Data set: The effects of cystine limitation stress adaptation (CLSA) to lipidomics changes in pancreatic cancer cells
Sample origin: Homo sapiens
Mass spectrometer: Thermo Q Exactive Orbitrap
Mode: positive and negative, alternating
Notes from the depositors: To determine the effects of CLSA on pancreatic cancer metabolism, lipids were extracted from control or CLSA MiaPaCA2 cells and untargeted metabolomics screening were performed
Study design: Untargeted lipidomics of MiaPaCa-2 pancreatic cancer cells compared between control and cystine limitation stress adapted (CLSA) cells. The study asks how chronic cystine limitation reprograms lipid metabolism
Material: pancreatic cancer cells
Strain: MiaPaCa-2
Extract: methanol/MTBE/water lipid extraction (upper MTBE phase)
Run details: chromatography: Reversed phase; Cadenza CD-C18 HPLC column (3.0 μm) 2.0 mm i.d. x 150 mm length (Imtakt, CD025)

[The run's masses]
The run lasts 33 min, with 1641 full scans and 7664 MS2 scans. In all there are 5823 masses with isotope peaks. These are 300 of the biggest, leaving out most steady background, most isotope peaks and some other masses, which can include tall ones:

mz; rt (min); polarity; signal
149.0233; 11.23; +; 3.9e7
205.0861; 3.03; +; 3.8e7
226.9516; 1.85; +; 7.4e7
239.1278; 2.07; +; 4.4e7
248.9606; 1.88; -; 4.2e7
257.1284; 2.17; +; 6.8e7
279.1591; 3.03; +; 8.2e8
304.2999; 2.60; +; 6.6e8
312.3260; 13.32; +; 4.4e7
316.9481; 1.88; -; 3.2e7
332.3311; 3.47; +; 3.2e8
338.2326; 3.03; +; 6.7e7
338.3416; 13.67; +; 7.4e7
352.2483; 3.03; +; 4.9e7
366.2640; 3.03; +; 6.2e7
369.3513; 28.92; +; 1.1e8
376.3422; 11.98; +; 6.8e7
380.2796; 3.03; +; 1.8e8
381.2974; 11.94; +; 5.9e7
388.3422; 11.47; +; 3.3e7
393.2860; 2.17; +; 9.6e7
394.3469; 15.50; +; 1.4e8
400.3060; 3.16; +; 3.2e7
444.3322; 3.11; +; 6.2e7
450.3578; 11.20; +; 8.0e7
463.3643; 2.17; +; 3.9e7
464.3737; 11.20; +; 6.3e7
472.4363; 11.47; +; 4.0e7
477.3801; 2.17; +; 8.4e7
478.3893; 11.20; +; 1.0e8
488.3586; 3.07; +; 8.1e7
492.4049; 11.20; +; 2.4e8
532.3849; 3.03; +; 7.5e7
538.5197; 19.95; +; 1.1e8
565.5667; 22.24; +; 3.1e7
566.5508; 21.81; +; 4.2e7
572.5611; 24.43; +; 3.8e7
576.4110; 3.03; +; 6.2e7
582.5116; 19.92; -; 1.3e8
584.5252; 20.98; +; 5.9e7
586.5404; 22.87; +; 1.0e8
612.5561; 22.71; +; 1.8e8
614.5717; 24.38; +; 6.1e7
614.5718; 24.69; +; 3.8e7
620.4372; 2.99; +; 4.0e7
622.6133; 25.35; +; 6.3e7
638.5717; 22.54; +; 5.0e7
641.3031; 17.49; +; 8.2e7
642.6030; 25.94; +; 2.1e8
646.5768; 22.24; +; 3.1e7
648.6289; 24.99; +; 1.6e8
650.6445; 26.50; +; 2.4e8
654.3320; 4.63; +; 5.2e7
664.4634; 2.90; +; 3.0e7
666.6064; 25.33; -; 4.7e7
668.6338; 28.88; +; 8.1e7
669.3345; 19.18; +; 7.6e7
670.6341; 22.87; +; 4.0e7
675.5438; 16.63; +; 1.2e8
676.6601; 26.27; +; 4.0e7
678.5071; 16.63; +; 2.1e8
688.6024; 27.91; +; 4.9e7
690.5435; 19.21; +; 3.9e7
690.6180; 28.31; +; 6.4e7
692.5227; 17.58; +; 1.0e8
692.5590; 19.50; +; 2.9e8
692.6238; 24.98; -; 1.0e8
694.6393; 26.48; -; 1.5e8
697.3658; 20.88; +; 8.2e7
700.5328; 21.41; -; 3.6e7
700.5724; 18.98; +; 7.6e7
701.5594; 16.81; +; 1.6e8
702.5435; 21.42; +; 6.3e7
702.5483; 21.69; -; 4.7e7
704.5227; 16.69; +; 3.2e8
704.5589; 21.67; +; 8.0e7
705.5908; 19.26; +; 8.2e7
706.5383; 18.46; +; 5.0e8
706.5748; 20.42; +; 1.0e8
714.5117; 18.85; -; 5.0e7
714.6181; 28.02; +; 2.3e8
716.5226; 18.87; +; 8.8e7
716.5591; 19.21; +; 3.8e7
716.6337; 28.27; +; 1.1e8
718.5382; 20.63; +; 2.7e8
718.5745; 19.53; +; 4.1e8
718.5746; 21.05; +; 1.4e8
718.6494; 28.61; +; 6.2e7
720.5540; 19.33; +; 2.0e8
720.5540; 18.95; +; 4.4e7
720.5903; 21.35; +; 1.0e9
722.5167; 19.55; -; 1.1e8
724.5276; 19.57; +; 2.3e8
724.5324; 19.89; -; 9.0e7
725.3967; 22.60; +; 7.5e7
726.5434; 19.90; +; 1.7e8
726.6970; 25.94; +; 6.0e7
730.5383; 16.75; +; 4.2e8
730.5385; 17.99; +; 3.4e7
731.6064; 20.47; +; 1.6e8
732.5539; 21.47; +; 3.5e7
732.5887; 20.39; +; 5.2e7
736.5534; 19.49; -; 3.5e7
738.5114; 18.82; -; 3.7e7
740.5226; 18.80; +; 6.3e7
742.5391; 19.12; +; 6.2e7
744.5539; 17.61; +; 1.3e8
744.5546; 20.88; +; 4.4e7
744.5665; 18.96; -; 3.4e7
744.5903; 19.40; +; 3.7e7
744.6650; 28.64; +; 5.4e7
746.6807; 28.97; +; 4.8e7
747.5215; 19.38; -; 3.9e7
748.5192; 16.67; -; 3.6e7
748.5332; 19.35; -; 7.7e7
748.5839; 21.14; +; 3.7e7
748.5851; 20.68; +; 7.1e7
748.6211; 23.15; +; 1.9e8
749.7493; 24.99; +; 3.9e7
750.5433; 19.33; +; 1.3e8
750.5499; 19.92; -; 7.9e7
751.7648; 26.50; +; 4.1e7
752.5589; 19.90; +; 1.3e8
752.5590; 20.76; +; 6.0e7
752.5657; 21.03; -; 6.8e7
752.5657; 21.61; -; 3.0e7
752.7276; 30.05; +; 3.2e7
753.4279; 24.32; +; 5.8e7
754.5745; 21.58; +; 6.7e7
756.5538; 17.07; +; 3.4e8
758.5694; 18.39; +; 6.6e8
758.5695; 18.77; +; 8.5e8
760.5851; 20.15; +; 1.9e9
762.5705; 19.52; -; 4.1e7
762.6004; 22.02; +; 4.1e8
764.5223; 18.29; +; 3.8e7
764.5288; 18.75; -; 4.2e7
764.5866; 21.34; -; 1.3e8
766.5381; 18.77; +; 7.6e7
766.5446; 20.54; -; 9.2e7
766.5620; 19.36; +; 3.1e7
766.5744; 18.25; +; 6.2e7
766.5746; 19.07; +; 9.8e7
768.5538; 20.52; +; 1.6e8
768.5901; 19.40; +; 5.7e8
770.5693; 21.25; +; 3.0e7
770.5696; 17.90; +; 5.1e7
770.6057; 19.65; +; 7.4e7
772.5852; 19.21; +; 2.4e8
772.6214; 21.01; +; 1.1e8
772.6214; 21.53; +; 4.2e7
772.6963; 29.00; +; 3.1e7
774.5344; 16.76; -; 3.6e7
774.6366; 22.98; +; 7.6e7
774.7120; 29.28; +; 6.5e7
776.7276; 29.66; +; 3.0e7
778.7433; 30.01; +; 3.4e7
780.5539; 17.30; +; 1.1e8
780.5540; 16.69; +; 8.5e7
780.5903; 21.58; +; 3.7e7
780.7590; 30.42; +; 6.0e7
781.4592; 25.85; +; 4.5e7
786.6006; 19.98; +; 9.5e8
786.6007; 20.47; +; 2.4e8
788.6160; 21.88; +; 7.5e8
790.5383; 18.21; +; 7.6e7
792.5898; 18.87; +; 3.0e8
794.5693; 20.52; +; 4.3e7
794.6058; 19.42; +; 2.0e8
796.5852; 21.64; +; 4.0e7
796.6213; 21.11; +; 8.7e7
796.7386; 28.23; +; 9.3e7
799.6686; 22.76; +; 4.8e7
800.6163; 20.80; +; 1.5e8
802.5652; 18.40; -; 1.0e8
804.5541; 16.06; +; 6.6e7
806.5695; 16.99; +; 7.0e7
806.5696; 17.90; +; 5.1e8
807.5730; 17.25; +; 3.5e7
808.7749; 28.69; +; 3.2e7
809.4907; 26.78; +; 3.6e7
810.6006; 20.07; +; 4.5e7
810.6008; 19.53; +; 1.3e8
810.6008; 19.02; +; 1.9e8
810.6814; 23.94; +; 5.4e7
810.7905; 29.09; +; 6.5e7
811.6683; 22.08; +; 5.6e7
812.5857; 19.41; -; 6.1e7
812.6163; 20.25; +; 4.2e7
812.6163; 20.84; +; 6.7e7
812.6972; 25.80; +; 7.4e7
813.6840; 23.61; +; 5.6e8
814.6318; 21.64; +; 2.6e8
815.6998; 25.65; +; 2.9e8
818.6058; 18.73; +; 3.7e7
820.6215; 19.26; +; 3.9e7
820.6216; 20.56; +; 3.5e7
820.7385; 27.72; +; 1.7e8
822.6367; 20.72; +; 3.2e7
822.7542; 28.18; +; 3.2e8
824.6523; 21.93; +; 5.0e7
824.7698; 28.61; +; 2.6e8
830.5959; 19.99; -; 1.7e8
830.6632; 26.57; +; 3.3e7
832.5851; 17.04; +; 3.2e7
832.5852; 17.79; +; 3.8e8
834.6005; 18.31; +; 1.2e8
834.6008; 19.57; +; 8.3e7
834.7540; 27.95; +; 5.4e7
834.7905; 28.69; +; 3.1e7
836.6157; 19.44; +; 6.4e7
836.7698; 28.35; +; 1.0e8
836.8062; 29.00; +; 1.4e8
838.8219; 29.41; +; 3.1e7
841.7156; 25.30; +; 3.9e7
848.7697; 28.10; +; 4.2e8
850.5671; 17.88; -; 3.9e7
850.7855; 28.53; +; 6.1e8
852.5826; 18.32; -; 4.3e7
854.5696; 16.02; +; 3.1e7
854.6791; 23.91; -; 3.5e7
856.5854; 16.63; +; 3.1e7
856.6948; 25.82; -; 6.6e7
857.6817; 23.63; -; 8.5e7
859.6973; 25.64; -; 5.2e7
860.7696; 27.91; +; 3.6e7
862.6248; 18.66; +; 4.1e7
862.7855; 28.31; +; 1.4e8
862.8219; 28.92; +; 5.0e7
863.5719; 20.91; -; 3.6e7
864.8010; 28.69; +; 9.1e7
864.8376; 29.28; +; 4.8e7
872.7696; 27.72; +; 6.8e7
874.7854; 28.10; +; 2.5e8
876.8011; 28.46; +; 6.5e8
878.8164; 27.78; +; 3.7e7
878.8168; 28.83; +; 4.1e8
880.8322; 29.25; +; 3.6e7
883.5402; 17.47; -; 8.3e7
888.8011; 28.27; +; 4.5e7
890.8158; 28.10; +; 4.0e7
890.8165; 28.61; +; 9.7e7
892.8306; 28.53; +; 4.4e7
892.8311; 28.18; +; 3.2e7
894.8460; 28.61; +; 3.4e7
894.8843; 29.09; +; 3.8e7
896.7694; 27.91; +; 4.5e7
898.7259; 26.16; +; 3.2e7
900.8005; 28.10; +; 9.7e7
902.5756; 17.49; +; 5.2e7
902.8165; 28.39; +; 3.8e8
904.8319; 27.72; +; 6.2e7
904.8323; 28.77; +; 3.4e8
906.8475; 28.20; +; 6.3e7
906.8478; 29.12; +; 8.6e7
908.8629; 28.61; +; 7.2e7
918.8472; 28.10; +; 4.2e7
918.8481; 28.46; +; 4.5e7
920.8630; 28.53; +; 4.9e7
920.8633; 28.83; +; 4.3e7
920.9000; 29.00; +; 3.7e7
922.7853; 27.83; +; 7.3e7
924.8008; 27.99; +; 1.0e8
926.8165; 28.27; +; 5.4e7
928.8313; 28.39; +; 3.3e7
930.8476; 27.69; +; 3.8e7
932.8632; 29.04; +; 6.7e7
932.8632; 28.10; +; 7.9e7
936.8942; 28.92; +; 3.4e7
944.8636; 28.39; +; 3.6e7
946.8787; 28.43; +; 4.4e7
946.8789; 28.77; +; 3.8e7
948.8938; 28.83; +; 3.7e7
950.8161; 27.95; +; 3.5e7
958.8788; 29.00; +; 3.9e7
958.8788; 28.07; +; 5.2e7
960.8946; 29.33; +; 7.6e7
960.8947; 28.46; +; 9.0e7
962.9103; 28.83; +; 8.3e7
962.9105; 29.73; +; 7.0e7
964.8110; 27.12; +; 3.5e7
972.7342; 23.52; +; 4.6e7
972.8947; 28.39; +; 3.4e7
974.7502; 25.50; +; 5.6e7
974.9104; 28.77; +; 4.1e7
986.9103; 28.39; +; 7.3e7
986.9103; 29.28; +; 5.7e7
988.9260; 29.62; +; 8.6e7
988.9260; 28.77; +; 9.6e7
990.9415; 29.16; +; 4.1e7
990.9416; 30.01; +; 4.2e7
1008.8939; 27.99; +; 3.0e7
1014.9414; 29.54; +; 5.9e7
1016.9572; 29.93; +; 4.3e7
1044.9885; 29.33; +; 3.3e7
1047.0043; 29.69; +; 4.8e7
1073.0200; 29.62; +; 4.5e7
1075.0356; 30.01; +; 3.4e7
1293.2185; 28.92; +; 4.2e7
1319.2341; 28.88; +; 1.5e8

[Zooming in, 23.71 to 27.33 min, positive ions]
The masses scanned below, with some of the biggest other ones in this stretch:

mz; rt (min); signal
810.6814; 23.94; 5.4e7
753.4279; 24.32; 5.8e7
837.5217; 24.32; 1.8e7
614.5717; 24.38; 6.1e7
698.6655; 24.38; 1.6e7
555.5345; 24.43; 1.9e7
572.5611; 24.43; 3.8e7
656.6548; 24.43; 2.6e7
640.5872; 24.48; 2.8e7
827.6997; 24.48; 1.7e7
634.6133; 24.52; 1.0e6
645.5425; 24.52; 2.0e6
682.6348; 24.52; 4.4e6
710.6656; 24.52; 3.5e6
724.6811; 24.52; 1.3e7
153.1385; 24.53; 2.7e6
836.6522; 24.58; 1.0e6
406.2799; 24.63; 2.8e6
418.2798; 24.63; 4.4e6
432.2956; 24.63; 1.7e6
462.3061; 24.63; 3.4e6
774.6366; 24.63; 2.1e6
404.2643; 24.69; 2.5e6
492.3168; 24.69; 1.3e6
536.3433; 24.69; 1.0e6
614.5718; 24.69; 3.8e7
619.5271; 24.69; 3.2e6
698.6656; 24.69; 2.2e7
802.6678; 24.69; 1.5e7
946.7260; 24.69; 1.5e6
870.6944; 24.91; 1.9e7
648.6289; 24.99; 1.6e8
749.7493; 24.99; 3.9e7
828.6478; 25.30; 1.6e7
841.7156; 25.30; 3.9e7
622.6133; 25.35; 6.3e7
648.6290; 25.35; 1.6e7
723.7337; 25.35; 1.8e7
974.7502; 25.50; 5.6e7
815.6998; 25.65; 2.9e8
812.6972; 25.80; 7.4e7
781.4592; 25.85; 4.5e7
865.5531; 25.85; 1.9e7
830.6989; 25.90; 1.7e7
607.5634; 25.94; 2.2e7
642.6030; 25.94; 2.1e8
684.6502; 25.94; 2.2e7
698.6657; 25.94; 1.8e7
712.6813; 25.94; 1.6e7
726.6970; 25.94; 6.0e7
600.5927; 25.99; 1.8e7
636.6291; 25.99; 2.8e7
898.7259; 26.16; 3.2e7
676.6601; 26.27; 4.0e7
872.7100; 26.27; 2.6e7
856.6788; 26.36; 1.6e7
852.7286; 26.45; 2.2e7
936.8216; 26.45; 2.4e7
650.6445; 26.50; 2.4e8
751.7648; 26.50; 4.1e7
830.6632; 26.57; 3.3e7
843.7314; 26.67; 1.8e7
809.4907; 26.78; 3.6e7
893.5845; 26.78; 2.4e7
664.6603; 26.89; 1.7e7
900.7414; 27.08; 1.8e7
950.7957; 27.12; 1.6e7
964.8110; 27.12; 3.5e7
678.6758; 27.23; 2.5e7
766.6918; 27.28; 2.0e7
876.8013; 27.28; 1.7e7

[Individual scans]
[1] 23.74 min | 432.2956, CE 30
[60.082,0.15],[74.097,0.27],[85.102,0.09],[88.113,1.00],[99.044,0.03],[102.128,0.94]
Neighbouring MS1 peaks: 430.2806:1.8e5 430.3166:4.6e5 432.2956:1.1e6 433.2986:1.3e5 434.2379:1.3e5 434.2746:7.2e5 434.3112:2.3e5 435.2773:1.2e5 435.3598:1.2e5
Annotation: Ion formula probably C22H42NO7+. Estimated probability 0.50.
Fragment ions:
85.102 = C6H13+

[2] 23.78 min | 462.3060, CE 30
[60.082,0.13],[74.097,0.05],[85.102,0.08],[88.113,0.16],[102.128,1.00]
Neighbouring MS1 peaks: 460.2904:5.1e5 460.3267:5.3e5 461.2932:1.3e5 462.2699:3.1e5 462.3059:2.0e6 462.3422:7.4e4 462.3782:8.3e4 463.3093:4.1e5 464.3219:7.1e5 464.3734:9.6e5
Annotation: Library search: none. Tentative formulas, best first: C23H44NO8+ 0.89. Small ions: 102.128 C6H16N+, 88.113 C5H14N+, 85.102 C6H13+, 74.097 C4H12N+, 60.082 C3H10N+.

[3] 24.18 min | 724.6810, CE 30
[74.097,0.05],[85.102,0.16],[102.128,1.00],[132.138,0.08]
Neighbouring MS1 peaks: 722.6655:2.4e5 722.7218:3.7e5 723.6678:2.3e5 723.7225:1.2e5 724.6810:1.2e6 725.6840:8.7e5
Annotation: Ion formula probably C45H90NO5+. Estimated probability 0.74.
Fragment ions:
85.102 = C6H13+

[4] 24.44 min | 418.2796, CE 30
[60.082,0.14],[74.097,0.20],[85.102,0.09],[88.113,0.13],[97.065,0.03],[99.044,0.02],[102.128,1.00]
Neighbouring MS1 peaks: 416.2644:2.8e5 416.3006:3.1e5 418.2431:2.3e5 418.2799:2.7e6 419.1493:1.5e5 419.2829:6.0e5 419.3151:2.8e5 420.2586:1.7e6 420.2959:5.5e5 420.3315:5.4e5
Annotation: Ion formula probably C21H40NO7+. The call may need more than this one scan. Estimated probability 0.56.
Fragment ions:
85.102 = C6H13+

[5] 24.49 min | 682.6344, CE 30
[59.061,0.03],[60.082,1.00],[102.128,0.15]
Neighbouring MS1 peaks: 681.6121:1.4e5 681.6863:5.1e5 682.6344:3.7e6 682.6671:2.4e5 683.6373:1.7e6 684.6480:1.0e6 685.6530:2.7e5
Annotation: Ion formula probably C42H84NO5+. Estimated probability 0.51.

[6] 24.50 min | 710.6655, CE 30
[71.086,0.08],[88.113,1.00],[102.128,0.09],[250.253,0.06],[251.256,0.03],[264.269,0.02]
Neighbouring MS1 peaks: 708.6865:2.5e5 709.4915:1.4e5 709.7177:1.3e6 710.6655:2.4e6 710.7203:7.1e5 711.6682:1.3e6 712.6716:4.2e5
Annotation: Ion formula probably C44H88NO5+. Estimated probability 0.73.
Fragment ions:
71.086 = C5H11+
250.253 = C17H32N+

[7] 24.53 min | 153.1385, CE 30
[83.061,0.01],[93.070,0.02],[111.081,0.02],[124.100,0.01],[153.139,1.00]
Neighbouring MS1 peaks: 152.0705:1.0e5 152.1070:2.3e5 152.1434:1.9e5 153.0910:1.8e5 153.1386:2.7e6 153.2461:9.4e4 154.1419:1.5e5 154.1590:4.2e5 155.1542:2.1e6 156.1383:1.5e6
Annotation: Ion formula probably C9H17N2+. Estimated probability 0.59.
Fragment ions:
83.061 = C4H7N2+ loss of C5H10
93.070 = C7H9+ loss of C2H8N2
153.139 = C9H17N2+ precursor

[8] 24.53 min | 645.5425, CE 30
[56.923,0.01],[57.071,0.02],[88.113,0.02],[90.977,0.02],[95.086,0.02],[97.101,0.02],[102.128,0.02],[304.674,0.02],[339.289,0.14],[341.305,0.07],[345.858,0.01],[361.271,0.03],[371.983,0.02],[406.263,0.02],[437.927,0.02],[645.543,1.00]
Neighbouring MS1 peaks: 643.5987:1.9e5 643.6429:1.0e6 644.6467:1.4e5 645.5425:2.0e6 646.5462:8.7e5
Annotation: C39H74NaO5+; most likely C39H74O5 as [M+Na]+. No structure assigned. Estimated probability 0.74. Likely class: Glycerolipids.
Fragment ions:
57.071 = C4H9+
95.086 = C7H11+
97.101 = C7H13+
339.289 = C21H39O3+
341.305 = C21H41O3+
361.271 = C21H38NaO3+
645.543 = C39H74NaO5+ precursor

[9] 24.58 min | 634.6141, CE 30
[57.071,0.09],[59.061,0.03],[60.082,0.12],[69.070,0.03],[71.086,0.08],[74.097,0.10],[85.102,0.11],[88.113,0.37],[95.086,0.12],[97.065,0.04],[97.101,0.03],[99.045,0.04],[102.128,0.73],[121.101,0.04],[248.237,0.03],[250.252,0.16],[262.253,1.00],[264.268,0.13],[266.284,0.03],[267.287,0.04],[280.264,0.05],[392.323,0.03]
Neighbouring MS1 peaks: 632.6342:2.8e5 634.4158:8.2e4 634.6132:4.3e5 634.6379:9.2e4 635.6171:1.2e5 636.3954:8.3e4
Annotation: Ion formula probably C41H80NO3+. Estimated probability 0.74.
Fragment ions:
57.071 = C4H9+
60.082 = C3H10N+
71.086 = C5H11+
74.097 = C4H12N+
85.102 = C6H13+
88.113 = C5H14N+
95.086 = C7H11+
97.065 = C6H9O+
102.128 = C6H16N+
250.252 = C17H32N+
262.253 = C18H32N+
264.268 = C18H34N+
280.264 = C18H34NO+

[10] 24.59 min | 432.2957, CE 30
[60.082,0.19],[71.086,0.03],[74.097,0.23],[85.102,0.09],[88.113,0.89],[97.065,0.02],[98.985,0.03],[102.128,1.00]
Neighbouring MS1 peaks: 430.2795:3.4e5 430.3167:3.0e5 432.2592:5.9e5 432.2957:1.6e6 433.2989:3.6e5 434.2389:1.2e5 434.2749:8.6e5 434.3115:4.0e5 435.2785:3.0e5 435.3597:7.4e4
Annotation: Ion formula probably C22H42NO7+. Estimated probability 0.50.
Fragment ions:
85.102 = C6H13+

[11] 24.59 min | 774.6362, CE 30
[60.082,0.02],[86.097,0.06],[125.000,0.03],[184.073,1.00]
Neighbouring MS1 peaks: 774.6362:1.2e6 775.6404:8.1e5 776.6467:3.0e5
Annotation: Level 3: PC O-36:1 | C44H88NO7P | [M+H]+. Sum composition; the individual chains are not resolved.
Fragment ions:
86.097 = C5H12N+
184.073 = C5H15NO4P+

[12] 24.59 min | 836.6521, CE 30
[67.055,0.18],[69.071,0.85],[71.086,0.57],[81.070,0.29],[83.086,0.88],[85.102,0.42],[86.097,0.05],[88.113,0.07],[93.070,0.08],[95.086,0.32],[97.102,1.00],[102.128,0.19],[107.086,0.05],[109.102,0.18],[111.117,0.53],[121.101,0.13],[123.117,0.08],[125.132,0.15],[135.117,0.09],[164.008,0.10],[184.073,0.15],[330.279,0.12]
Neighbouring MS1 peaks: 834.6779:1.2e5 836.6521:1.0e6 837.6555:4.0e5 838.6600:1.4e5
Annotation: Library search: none. No formula scored well. Small ions: 135.117 C10H15+, 125.132 C9H17+, 123.117 C9H15+, 121.101 C9H13+, 111.117 C8H15+, 109.102 C8H13+, 102.128 C6H16N+, 97.102 C7H13+, 95.086 C7H11+, 93.070 C7H9+, 88.113 C5H14N+, 85.102 C6H13+, 83.086 C6H11+, 81.070 C6H9+, 71.086 C5H11+, 69.071 C5H9+, 67.055 C5H7+.

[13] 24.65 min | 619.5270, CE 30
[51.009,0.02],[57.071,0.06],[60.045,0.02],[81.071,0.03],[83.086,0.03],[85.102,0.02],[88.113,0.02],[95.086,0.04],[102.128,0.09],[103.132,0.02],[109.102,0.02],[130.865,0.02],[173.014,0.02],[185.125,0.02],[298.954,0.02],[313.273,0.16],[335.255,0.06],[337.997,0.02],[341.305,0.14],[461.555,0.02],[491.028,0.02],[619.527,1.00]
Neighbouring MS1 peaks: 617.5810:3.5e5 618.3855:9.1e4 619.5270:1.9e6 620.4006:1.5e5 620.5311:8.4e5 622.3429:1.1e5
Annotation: C37H72NaO5+; most likely C37H72O5 as [M+Na]+. No structure assigned. Estimated probability 0.95. Likely class: Glycerolipids.
Fragment ions:
57.071 = C4H9+
81.071 = C6H9+
83.086 = C6H11+
85.102 = C6H13+
95.086 = C7H11+
109.102 = C8H13+
313.273 = C19H37O3+
335.255 = C19H36NaO3+
341.305 = C21H41O3+
619.527 = C37H72NaO5+ precursor

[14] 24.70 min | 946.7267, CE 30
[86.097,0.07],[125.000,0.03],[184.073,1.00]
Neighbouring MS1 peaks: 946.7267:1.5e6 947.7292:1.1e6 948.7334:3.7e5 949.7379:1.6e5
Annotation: C56H101NO8P+; most likely C56H100NO8P as [M+H]+. No structure assigned. Estimated probability 0.85.
Fragment ions:
86.097 = C5H12N+
184.073 = C5H15NO4P+

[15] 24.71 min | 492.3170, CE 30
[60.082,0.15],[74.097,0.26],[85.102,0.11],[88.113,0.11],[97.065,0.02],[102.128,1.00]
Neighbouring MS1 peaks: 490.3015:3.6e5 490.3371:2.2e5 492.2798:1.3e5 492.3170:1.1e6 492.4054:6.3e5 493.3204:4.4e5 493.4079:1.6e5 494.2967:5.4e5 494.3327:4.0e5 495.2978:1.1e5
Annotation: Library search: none. Tentative formulas, best first: C24H46NO9+ 0.88. Small ions: 102.128 C6H16N+, 88.113 C5H14N+, 85.102 C6H13+, 74.097 C4H12N+, 60.082 C3H10N+.

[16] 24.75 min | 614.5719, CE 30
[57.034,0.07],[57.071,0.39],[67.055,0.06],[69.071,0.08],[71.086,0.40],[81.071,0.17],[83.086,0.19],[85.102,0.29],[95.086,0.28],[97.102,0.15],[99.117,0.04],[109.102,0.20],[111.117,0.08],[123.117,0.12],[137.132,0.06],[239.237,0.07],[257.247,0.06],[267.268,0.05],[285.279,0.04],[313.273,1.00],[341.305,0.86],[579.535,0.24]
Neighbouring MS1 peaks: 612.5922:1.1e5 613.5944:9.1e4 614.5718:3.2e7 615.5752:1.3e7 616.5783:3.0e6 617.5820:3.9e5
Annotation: Elutes with scan 13, and the two masses fit one molecule, C37H72O5, as [M+Na]+ there and [M+NH4]+ here. Fragments are those of a diacylglycerol. Mass fits DG 16:0_18:0, C37H72O5, as [M+NH4]+.
Fragment ions:
57.034 = C3H5O+
57.071 = C4H9+
67.055 = C5H7+
69.071 = C5H9+
71.086 = C5H11+
81.071 = C6H9+
83.086 = C6H11+
85.102 = C6H13+
95.086 = C7H11+
97.102 = C7H13+
99.117 = C7H15+
109.102 = C8H13+
111.117 = C8H15+
123.117 = C9H15+
137.132 = C10H17+
239.237 = C16H31O+
257.247 = C16H33O2+
267.268 = C18H35O+
285.279 = C18H37O2+
313.273 = C19H37O3+
341.305 = C21H41O3+
579.535 = C37H71O4+ loss of H2O + NH3

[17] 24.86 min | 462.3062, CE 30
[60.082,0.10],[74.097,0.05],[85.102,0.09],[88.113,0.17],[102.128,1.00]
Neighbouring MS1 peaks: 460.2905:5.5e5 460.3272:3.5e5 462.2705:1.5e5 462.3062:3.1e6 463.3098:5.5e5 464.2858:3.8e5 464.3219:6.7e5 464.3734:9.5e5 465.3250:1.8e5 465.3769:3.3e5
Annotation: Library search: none. Tentative formulas, best first: C23H44NO8+ 0.89. Small ions: 102.128 C6H16N+, 88.113 C5H14N+, 85.102 C6H13+, 74.097 C4H12N+, 60.082 C3H10N+.

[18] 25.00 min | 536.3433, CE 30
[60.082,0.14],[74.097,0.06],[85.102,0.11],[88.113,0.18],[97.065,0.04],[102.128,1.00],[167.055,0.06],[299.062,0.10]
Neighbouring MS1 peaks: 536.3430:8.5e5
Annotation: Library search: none. Tentative formulas, best first: C26H50NO10+ 0.77. Assuming C26H50NO10+: assigned product ions: 167.055 C5H11O6+, 85.102 C6H13+.

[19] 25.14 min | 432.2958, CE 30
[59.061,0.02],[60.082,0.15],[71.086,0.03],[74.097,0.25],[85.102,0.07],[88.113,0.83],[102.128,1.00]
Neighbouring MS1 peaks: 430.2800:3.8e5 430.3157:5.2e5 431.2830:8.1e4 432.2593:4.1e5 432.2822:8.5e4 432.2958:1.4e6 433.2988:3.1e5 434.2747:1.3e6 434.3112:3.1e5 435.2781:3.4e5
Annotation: Ion formula probably C22H42NO7+. Estimated probability 0.50.
Fragment ions:
85.102 = C6H13+

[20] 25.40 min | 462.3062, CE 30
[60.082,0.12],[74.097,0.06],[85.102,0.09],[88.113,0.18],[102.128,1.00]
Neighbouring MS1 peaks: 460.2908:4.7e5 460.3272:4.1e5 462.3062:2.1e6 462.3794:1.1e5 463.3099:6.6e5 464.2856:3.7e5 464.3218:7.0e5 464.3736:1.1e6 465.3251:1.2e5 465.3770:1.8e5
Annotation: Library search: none. Tentative formulas, best first: C23H44NO8+ 0.88. Small ions: 102.128 C6H16N+, 88.113 C5H14N+, 85.102 C6H13+, 74.097 C4H12N+, 60.082 C3H10N+.

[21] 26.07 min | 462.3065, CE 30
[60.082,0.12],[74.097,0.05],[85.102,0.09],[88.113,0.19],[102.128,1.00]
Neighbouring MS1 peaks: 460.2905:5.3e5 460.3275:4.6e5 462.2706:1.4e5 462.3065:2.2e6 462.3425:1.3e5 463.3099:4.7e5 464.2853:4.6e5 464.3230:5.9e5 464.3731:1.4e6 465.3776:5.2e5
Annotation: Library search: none. Tentative formulas, best first: C23H44NO8+ 0.89. Small ions: 102.128 C6H16N+, 88.113 C5H14N+, 85.102 C6H13+, 74.097 C4H12N+, 60.082 C3H10N+.

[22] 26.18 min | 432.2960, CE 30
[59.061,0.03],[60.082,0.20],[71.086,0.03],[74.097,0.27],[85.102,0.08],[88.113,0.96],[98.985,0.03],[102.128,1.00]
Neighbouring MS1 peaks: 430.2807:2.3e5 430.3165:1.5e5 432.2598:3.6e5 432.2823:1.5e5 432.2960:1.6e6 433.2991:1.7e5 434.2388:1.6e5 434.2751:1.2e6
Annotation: Ion formula probably C22H42NO7+. Estimated probability 0.50.
Fragment ions:
85.102 = C6H13+

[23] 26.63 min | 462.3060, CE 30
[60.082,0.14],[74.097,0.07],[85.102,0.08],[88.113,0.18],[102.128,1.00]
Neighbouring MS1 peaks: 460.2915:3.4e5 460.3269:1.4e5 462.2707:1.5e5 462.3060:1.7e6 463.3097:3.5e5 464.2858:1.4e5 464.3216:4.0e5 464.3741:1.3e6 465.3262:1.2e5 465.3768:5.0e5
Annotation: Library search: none. Tentative formulas, best first: C23H44NO8+ 0.90. Small ions: 102.128 C6H16N+, 88.113 C5H14N+, 85.102 C6H13+, 74.097 C4H12N+, 60.082 C3H10N+.

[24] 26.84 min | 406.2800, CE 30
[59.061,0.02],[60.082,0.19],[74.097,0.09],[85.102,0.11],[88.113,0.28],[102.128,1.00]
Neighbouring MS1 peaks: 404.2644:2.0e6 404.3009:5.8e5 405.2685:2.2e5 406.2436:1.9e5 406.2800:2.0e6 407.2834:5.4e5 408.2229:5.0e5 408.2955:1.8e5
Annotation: Ion formula probably C20H40NO7+. This ion alone may not settle the call. Estimated probability 0.74.
Fragment ions:
60.082 = C3H10N+
74.097 = C4H12N+
85.102 = C6H13+
88.113 = C5H14N+
102.128 = C6H16N+

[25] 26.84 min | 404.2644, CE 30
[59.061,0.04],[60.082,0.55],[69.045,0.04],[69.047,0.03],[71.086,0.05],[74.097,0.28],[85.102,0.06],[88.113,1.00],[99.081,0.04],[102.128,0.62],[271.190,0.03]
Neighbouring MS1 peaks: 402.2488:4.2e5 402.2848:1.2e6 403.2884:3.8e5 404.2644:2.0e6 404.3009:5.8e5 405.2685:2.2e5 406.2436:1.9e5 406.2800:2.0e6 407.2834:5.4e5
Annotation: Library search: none. Tentative formulas, best first: C20H38NO7+ 0.90. Assuming C20H38NO7+: fragments: 99.081 C6H11O+, 85.102 C6H13+, 71.086 C5H11+.

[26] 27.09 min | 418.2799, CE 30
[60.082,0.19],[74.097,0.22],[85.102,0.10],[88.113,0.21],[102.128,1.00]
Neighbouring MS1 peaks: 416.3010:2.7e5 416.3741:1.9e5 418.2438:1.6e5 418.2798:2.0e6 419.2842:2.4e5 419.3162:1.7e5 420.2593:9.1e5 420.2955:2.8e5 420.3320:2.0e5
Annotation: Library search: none. Tentative formulas, best first: C21H40NO7+ 0.89. Assuming C21H40NO7+: assigned product ions: 102.128 C6H16N+, 88.113 C5H14N+, 85.102 C6H13+, 74.097 C4H12N+, 60.082 C3H10N+.

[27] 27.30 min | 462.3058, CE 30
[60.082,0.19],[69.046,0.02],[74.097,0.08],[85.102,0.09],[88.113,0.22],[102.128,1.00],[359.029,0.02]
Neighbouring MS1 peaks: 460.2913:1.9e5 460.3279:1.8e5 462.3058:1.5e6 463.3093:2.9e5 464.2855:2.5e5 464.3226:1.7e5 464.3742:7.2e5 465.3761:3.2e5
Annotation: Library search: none. Tentative formulas, best first: C23H44NO8+ 0.85. Small ions: 102.128 C6H16N+, 88.113 C5H14N+, 85.102 C6H13+, 74.097 C4H12N+, 60.082 C3H10N+.

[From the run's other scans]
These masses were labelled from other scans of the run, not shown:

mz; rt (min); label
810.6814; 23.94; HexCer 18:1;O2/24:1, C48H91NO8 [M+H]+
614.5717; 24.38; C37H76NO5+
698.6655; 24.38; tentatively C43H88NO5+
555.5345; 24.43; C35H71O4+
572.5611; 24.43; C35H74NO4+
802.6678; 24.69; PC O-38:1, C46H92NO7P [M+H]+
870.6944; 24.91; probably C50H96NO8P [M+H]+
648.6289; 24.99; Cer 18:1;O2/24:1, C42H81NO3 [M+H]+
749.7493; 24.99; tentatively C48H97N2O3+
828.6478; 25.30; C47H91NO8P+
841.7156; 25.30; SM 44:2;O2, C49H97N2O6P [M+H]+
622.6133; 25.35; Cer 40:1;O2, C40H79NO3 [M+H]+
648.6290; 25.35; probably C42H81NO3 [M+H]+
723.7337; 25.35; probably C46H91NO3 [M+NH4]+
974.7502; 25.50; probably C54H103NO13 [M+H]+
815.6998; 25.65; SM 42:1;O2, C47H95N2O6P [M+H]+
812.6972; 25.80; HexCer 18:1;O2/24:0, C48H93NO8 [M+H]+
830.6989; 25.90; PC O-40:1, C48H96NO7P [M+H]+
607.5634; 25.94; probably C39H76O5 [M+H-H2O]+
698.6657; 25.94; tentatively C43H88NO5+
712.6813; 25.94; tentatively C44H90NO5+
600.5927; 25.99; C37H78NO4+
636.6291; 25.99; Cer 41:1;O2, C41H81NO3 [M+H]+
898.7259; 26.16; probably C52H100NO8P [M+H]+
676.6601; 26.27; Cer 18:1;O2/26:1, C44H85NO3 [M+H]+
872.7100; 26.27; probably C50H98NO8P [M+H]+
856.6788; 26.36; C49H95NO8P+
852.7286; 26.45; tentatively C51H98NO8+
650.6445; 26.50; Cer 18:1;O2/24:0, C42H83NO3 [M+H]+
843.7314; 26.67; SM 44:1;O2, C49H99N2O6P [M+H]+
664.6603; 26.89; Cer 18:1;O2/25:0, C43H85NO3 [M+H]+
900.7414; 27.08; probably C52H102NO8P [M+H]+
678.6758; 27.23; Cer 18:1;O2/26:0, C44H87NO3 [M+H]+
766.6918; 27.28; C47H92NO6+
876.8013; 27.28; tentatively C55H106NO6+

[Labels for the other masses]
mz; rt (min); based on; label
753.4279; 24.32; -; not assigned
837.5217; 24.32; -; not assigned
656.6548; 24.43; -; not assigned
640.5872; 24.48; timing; probably [M+NH4]+ of the molecule that gives 645.5425 (C39H74O5)
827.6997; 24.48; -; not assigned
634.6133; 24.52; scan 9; tentatively C41H80NO3+
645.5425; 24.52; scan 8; probably C39H74O5 [M+Na]+
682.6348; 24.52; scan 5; tentatively C42H84NO5+
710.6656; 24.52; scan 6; tentatively C44H88NO5+
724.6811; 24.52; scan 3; tentatively C45H90NO5+
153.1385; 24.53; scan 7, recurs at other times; tentatively C9H17N2+ (perhaps background, or a peak's tail)
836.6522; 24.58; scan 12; not assigned
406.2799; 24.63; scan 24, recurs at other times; tentatively C20H40NO7+ (perhaps background, or a peak's tail)
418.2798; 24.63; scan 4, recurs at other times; tentatively C21H40NO7+ (perhaps background, or a peak's tail)
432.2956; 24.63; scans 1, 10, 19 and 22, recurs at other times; tentatively C22H42NO7+ (perhaps background, or a peak's tail)
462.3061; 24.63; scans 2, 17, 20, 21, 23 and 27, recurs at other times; not assigned (perhaps background, or a peak's tail)
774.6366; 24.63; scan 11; PC O-36:1, C44H88NO7P [M+H]+
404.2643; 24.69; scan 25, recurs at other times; not assigned (perhaps background, or a peak's tail)
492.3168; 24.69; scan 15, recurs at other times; not assigned (perhaps background, or a peak's tail)
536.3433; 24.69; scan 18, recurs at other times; not assigned (perhaps background, or a peak's tail)
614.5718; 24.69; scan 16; DG 16:0_18:0, C37H72O5 [M+NH4]+
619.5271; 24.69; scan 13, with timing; probably [M+Na]+ of the molecule that gives 614.5718 (DG 16:0_18:0)
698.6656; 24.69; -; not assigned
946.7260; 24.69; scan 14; probably C56H100NO8P [M+H]+
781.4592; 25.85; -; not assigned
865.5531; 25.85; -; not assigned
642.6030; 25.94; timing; probably [M+NH4]+ of the molecule that gives 607.5634 (C39H76O5)
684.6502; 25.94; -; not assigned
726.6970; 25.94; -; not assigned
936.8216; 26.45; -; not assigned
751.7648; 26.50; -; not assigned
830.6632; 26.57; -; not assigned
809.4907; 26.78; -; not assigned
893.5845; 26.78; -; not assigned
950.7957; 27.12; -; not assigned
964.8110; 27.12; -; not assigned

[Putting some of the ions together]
- At 24.52 min, 2 masses probably come from one molecule, C39H74O5: 645.5425 [M+Na]+ and 640.5872 [M+NH4]+.
- At 24.69 min, 2 masses probably come from one molecule, DG 16:0_18:0 (C37H72O5): 614.5718 [M+NH4]+ and 619.5271 [M+Na]+.
- At 25.94 min, 2 masses probably come from one molecule, C39H76O5: 607.5634 [M+H-H2O]+ and 642.6030 [M+NH4]+.